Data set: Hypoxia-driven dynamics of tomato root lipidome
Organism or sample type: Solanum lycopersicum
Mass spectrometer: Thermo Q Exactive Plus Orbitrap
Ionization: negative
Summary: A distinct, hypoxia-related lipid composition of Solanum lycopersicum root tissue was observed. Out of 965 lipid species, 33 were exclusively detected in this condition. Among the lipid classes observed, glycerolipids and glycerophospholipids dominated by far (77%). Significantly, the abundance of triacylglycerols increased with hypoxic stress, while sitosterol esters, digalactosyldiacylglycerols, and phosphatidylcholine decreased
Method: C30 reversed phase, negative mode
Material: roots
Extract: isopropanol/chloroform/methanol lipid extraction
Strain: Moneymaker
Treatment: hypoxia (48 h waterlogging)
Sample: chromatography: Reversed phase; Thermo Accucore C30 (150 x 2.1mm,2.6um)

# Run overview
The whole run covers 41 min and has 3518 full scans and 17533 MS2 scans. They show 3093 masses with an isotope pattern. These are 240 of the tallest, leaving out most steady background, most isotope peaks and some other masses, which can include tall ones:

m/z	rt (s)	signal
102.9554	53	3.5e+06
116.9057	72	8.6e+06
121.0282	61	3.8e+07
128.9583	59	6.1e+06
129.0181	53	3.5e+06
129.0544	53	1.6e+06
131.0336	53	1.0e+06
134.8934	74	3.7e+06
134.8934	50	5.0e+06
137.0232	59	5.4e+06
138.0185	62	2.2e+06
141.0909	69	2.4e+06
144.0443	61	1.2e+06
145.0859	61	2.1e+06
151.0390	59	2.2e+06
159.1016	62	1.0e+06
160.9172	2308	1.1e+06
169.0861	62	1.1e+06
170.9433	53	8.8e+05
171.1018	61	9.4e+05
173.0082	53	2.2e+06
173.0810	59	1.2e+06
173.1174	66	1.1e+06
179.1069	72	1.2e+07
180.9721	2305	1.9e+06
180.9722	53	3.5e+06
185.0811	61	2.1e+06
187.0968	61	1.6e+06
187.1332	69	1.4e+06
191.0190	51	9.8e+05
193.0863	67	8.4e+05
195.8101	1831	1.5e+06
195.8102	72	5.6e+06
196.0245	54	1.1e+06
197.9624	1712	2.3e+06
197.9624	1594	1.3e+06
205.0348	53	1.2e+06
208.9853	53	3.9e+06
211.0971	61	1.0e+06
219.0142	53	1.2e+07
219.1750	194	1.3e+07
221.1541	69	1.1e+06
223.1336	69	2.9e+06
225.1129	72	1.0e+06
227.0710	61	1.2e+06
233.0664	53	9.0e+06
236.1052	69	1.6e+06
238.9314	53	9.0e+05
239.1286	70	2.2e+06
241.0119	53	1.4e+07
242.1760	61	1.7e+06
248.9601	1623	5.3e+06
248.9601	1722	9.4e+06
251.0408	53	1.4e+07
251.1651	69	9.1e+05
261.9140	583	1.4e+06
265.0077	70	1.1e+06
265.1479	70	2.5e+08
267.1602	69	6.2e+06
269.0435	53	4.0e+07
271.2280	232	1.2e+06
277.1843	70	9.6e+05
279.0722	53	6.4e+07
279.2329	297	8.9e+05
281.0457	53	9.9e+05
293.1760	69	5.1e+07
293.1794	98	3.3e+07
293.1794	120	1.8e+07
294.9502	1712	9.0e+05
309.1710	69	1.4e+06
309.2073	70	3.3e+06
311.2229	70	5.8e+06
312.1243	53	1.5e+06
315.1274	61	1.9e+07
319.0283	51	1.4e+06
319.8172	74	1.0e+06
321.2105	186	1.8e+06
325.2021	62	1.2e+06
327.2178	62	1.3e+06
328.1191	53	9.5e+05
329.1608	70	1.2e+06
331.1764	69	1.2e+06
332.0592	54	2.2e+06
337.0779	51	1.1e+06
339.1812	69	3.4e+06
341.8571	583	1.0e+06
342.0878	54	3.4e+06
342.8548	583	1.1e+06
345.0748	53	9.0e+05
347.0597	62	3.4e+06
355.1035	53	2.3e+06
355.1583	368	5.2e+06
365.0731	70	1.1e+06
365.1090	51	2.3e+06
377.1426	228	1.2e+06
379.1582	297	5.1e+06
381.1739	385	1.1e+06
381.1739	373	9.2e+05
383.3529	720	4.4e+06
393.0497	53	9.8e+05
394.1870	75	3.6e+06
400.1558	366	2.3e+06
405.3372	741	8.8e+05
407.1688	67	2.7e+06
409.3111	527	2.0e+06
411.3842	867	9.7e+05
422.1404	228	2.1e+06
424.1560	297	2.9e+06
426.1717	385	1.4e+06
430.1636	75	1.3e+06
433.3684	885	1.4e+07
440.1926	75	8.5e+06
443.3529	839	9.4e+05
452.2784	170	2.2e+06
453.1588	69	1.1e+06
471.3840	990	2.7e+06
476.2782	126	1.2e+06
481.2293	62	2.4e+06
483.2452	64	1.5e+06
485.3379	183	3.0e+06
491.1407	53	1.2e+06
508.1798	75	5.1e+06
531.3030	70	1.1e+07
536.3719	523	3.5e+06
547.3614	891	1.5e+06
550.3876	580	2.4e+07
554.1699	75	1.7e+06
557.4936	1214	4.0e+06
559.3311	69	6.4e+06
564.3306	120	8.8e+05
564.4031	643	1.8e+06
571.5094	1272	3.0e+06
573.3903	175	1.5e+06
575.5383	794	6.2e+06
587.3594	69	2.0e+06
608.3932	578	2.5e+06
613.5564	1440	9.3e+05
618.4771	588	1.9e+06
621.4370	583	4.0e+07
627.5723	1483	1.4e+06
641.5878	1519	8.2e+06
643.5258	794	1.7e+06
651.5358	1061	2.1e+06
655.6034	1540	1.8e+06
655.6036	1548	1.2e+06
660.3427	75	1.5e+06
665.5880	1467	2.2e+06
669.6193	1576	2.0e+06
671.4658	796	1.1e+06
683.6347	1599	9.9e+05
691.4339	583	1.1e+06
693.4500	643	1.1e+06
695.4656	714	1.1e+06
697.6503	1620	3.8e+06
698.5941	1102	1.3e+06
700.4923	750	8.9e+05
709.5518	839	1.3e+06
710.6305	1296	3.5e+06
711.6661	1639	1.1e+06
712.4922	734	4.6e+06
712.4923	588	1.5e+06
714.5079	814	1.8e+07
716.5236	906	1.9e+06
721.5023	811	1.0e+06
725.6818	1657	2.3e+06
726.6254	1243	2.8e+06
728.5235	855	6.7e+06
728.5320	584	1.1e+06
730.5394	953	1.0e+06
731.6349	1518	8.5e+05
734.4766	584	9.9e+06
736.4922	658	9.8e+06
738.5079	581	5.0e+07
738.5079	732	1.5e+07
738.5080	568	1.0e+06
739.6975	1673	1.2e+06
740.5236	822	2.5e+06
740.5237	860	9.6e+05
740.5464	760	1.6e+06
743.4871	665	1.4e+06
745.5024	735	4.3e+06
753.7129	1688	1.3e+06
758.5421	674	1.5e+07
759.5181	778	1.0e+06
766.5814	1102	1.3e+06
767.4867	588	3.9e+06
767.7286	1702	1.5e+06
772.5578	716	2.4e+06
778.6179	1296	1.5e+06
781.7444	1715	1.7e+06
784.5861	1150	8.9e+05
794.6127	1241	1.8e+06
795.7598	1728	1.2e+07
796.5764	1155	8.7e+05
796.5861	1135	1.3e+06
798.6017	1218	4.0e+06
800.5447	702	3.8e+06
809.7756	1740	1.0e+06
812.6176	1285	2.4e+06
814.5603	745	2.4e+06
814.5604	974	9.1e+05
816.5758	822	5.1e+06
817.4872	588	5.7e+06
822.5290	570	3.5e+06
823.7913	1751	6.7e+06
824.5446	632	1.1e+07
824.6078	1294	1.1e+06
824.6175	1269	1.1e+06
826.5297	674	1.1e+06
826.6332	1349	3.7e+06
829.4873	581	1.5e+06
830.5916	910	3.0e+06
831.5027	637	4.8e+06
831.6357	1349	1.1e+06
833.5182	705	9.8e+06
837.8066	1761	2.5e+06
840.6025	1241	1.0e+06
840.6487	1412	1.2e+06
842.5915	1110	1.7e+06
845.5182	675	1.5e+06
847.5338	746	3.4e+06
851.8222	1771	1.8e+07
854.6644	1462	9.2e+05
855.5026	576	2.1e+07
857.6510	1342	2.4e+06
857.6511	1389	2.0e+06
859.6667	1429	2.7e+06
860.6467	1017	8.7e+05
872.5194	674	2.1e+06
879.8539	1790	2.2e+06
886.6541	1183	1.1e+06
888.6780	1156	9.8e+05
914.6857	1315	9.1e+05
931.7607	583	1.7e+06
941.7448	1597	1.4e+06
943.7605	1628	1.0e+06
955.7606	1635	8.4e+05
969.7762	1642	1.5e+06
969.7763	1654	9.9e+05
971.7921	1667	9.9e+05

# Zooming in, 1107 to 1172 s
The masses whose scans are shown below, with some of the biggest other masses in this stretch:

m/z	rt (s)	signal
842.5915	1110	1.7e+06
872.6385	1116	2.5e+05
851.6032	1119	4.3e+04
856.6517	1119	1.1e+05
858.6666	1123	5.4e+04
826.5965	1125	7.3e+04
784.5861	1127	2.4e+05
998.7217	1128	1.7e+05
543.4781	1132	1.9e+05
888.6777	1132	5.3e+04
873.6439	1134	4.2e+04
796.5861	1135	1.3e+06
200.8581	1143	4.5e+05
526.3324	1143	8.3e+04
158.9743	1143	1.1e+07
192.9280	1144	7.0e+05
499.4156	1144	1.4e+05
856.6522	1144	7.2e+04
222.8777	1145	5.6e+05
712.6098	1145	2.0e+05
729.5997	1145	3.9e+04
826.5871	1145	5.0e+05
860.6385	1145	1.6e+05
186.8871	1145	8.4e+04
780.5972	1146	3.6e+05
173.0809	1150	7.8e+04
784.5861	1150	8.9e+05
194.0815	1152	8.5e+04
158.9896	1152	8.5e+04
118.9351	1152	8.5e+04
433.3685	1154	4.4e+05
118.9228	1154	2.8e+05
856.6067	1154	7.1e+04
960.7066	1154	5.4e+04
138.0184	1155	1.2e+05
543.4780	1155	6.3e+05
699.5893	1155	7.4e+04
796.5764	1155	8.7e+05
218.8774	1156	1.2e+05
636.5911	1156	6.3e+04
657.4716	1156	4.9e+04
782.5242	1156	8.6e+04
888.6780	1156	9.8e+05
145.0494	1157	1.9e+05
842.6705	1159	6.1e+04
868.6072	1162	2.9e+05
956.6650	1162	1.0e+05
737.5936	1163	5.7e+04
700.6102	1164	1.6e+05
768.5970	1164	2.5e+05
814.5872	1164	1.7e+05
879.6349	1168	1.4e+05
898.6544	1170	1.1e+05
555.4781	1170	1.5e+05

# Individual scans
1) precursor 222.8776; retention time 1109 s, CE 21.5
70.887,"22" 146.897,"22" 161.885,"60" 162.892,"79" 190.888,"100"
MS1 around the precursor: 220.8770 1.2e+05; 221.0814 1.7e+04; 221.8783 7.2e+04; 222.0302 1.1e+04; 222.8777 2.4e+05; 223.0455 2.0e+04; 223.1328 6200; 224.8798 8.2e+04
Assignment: Likely inorganic or metal-containing ion. Confidence 0.80.

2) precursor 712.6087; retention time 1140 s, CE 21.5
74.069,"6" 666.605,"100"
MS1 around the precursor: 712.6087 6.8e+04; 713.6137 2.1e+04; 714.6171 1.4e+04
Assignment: Composition C42H82NO7-; not identified further. Confidence 1.00. Likely class: Sphingolipids.
Fragment ions: m/z 666.605 C41H80NO5- loss of CH2O2

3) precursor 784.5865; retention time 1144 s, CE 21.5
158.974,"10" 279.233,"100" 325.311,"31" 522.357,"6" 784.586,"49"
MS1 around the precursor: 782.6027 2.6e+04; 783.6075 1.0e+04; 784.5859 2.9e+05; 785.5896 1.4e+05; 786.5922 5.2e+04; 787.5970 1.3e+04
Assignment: phosphatidylethanolamine; PE 18:2_21:0; C44H84NO8P; [M-H]-.
Fragment ions: m/z 279.233 C18H31O2-; m/z 325.311 C21H41O2-; m/z 522.357 C26H53NO7P-; m/z 784.586 C44H83NO8P- precursor

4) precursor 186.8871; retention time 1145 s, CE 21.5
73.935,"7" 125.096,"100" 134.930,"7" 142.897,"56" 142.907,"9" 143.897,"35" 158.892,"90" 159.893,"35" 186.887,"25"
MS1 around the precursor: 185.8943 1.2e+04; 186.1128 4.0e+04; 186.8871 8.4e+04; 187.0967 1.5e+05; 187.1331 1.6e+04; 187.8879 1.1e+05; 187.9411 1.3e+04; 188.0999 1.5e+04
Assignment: Likely inorganic or metal-containing ion. Confidence 0.80. The spectrum may be mixed.

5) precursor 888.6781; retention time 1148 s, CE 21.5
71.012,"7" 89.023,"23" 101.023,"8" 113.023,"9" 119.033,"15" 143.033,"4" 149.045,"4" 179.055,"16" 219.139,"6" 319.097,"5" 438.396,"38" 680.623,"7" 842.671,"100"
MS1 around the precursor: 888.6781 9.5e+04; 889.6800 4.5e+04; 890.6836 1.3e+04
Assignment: Composition C49H94NO12-; not identified further. Confidence 0.99. Likely class: Sphingolipids.
Fragment ions: m/z 149.045 C5H9O5-; m/z 219.139 C14H19O2-; m/z 319.097 C20H15O4-; m/z 438.396 C27H52NO3-; m/z 842.671 C48H92NO10- loss of CH2O2

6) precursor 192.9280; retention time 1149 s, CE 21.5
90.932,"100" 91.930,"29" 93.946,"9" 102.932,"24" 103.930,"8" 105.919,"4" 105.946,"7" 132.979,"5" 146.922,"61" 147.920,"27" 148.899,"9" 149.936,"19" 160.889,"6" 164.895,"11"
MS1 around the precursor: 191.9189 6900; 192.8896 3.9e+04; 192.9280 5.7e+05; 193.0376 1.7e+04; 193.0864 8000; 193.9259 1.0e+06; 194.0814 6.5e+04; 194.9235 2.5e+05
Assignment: Likely inorganic or metal-containing ion. Confidence 0.80.

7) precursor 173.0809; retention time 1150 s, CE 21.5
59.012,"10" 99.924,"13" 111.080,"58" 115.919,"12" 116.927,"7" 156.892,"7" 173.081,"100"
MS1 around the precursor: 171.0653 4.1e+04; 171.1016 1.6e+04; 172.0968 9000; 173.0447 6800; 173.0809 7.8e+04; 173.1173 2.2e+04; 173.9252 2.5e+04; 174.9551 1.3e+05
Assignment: Likely inorganic or metal-containing ion. A better scan would help confirm this. Confidence 0.78.

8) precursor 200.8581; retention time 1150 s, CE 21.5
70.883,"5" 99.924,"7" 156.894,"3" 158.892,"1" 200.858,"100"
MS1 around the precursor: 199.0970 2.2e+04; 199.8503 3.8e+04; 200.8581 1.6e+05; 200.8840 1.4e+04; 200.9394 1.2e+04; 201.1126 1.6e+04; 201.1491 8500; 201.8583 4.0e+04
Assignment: Likely inorganic or metal-containing ion. Confidence 0.80.

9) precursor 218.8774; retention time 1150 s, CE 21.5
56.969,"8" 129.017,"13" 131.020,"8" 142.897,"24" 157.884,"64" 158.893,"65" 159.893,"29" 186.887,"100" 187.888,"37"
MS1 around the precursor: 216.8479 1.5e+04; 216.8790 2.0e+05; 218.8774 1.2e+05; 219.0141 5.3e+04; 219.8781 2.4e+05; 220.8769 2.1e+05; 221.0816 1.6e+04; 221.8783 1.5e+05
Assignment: Likely inorganic or metal-containing ion. Confidence 0.80.

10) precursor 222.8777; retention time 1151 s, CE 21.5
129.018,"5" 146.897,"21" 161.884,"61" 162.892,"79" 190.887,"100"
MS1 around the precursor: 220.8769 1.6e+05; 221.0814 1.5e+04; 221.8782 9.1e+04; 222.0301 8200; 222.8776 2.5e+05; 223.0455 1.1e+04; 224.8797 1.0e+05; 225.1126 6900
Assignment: Likely inorganic or metal-containing ion. Confidence 0.80.

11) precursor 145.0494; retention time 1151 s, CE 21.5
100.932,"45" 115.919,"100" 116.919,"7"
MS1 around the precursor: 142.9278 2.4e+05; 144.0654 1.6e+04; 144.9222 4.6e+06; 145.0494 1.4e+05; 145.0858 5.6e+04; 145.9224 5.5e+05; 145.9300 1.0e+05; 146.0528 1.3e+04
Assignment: Likely inorganic or metal-containing ion. Confidence 0.80. The spectrum may be mixed.

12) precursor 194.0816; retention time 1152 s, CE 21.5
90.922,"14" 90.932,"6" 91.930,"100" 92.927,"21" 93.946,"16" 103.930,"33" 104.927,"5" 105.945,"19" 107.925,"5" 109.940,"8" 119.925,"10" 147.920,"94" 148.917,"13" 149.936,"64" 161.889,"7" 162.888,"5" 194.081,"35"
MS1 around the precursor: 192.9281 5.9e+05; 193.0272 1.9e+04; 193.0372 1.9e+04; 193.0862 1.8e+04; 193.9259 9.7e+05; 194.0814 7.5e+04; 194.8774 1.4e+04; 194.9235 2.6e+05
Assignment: Likely inorganic or metal-containing ion. Confidence 0.80. The spectrum may be mixed.

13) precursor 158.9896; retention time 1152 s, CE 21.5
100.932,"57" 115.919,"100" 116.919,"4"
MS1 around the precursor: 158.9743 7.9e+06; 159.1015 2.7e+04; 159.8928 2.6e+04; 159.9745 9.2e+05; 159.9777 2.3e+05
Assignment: Likely inorganic or metal-containing ion. Confidence 0.80. The spectrum may be mixed.

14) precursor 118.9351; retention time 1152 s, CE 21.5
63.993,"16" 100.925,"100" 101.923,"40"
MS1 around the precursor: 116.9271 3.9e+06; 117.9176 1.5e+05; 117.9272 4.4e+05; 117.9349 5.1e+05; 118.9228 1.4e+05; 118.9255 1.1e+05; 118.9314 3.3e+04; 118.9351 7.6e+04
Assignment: Likely inorganic or metal-containing ion. Confidence 0.80. The spectrum may be mixed.

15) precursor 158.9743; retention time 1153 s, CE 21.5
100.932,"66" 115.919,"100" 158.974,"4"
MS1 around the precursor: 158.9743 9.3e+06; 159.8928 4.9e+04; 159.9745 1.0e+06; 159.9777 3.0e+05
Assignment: Likely inorganic or metal-containing ion. Confidence 0.80.

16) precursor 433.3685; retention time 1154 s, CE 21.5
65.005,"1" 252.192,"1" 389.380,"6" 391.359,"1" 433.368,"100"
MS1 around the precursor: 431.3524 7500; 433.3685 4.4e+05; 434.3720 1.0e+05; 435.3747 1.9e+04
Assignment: Composition C28H49O3-; not identified further.

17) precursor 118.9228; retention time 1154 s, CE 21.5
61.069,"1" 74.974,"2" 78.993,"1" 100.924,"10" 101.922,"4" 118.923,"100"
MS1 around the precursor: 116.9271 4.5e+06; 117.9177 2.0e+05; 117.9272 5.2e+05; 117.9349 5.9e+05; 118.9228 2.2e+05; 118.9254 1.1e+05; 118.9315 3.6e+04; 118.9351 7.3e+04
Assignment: Likely inorganic or metal-containing ion. Confidence 0.65. The spectrum may be mixed.

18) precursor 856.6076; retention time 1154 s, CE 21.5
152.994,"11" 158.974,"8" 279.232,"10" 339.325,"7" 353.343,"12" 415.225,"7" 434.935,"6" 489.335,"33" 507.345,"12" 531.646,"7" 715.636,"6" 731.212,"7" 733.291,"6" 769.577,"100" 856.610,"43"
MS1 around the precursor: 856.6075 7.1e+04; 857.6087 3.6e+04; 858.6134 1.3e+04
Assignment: Composition C47H87NO10P-; not identified further.

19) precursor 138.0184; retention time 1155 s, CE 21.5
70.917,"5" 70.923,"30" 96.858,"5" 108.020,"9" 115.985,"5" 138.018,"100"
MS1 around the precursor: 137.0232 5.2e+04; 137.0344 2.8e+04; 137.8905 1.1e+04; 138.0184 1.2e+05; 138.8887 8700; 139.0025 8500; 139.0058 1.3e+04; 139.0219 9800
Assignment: Likely inorganic or metal-containing ion. Confidence 0.65.

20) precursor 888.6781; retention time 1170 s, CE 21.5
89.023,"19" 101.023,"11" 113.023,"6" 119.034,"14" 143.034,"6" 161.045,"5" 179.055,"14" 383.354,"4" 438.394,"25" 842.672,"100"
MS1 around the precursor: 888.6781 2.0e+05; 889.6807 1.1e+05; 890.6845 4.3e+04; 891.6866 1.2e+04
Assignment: Composition C49H94NO12-; not identified further. Confidence 0.99. Likely class: Sphingolipids.
Fragment ions: m/z 143.034 C6H7O4-; m/z 161.045 C6H9O5-; m/z 383.354 C24H47O3-; m/z 438.394 C27H52NO3-; m/z 842.672 C48H92NO10- loss of CH2O2

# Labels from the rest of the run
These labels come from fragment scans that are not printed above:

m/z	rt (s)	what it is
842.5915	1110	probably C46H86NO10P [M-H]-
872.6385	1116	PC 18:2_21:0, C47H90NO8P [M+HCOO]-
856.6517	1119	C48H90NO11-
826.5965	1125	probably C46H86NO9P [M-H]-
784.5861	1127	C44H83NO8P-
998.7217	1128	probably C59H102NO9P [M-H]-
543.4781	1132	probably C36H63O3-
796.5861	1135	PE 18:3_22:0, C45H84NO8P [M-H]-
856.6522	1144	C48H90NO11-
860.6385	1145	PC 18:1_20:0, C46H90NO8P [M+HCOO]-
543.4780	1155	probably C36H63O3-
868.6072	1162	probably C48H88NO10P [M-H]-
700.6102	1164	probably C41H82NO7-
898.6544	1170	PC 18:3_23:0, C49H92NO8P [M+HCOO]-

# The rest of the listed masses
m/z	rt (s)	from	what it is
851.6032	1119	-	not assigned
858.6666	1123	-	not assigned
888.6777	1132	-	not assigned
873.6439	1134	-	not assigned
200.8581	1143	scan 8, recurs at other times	probably an inorganic or metal-containing ion (perhaps background, or a peak's tail)
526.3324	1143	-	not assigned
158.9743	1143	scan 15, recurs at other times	probably an inorganic or metal-containing ion (perhaps background, or a peak's tail)
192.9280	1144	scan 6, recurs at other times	probably an inorganic or metal-containing ion (perhaps background, or a peak's tail)
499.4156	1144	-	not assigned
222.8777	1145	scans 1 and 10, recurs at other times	probably an inorganic or metal-containing ion (perhaps background, or a peak's tail)
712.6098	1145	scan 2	C42H82NO7-, which with 729.5997 and 780.5972 fits [M+HCOO]- of C41H81NO5
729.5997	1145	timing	probably [M+NO3]- of the molecule that gives 712.6098 (C41H81NO5)
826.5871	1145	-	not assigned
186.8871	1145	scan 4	probably an inorganic or metal-containing ion
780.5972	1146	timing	probably [M+HCOO+HCOONa]- of the molecule that gives 712.6098 (C41H81NO5)
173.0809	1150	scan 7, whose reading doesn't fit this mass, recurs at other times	not assigned (perhaps background, or a peak's tail)
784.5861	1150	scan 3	PE 18:2_21:0, C44H84NO8P [M-H]-
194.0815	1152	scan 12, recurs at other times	probably an inorganic or metal-containing ion (perhaps background, or a peak's tail)
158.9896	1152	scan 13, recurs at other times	probably an inorganic or metal-containing ion (perhaps background, or a peak's tail)
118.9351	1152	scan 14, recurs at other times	probably an inorganic or metal-containing ion (perhaps background, or a peak's tail)
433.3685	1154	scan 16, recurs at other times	probably C28H49O3- (perhaps background, or a peak's tail)
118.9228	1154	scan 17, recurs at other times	probably an inorganic or metal-containing ion (perhaps background, or a peak's tail)
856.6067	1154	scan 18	probably C47H87NO10P-
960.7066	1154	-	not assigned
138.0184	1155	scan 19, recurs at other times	probably an inorganic or metal-containing ion (perhaps background, or a peak's tail)
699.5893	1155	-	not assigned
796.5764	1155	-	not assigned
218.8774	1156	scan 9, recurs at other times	probably an inorganic or metal-containing ion (perhaps background, or a peak's tail)
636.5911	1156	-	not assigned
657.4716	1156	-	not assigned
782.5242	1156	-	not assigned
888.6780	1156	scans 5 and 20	C49H94NO12-
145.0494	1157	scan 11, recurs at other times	probably an inorganic or metal-containing ion (perhaps background, or a peak's tail)
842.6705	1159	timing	probably an in-source fragment of the molecule that gives 888.6780 (C49H94NO12-)
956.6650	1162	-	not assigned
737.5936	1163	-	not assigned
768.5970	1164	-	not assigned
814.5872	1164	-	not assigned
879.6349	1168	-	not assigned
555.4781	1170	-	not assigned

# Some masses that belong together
- At 1145 s, 3 masses probably come from one molecule, C41H81NO5: 712.6098 [M+HCOO]-, 729.5997 [M+NO3]- and 780.5972 [M+HCOO+HCOONa]-.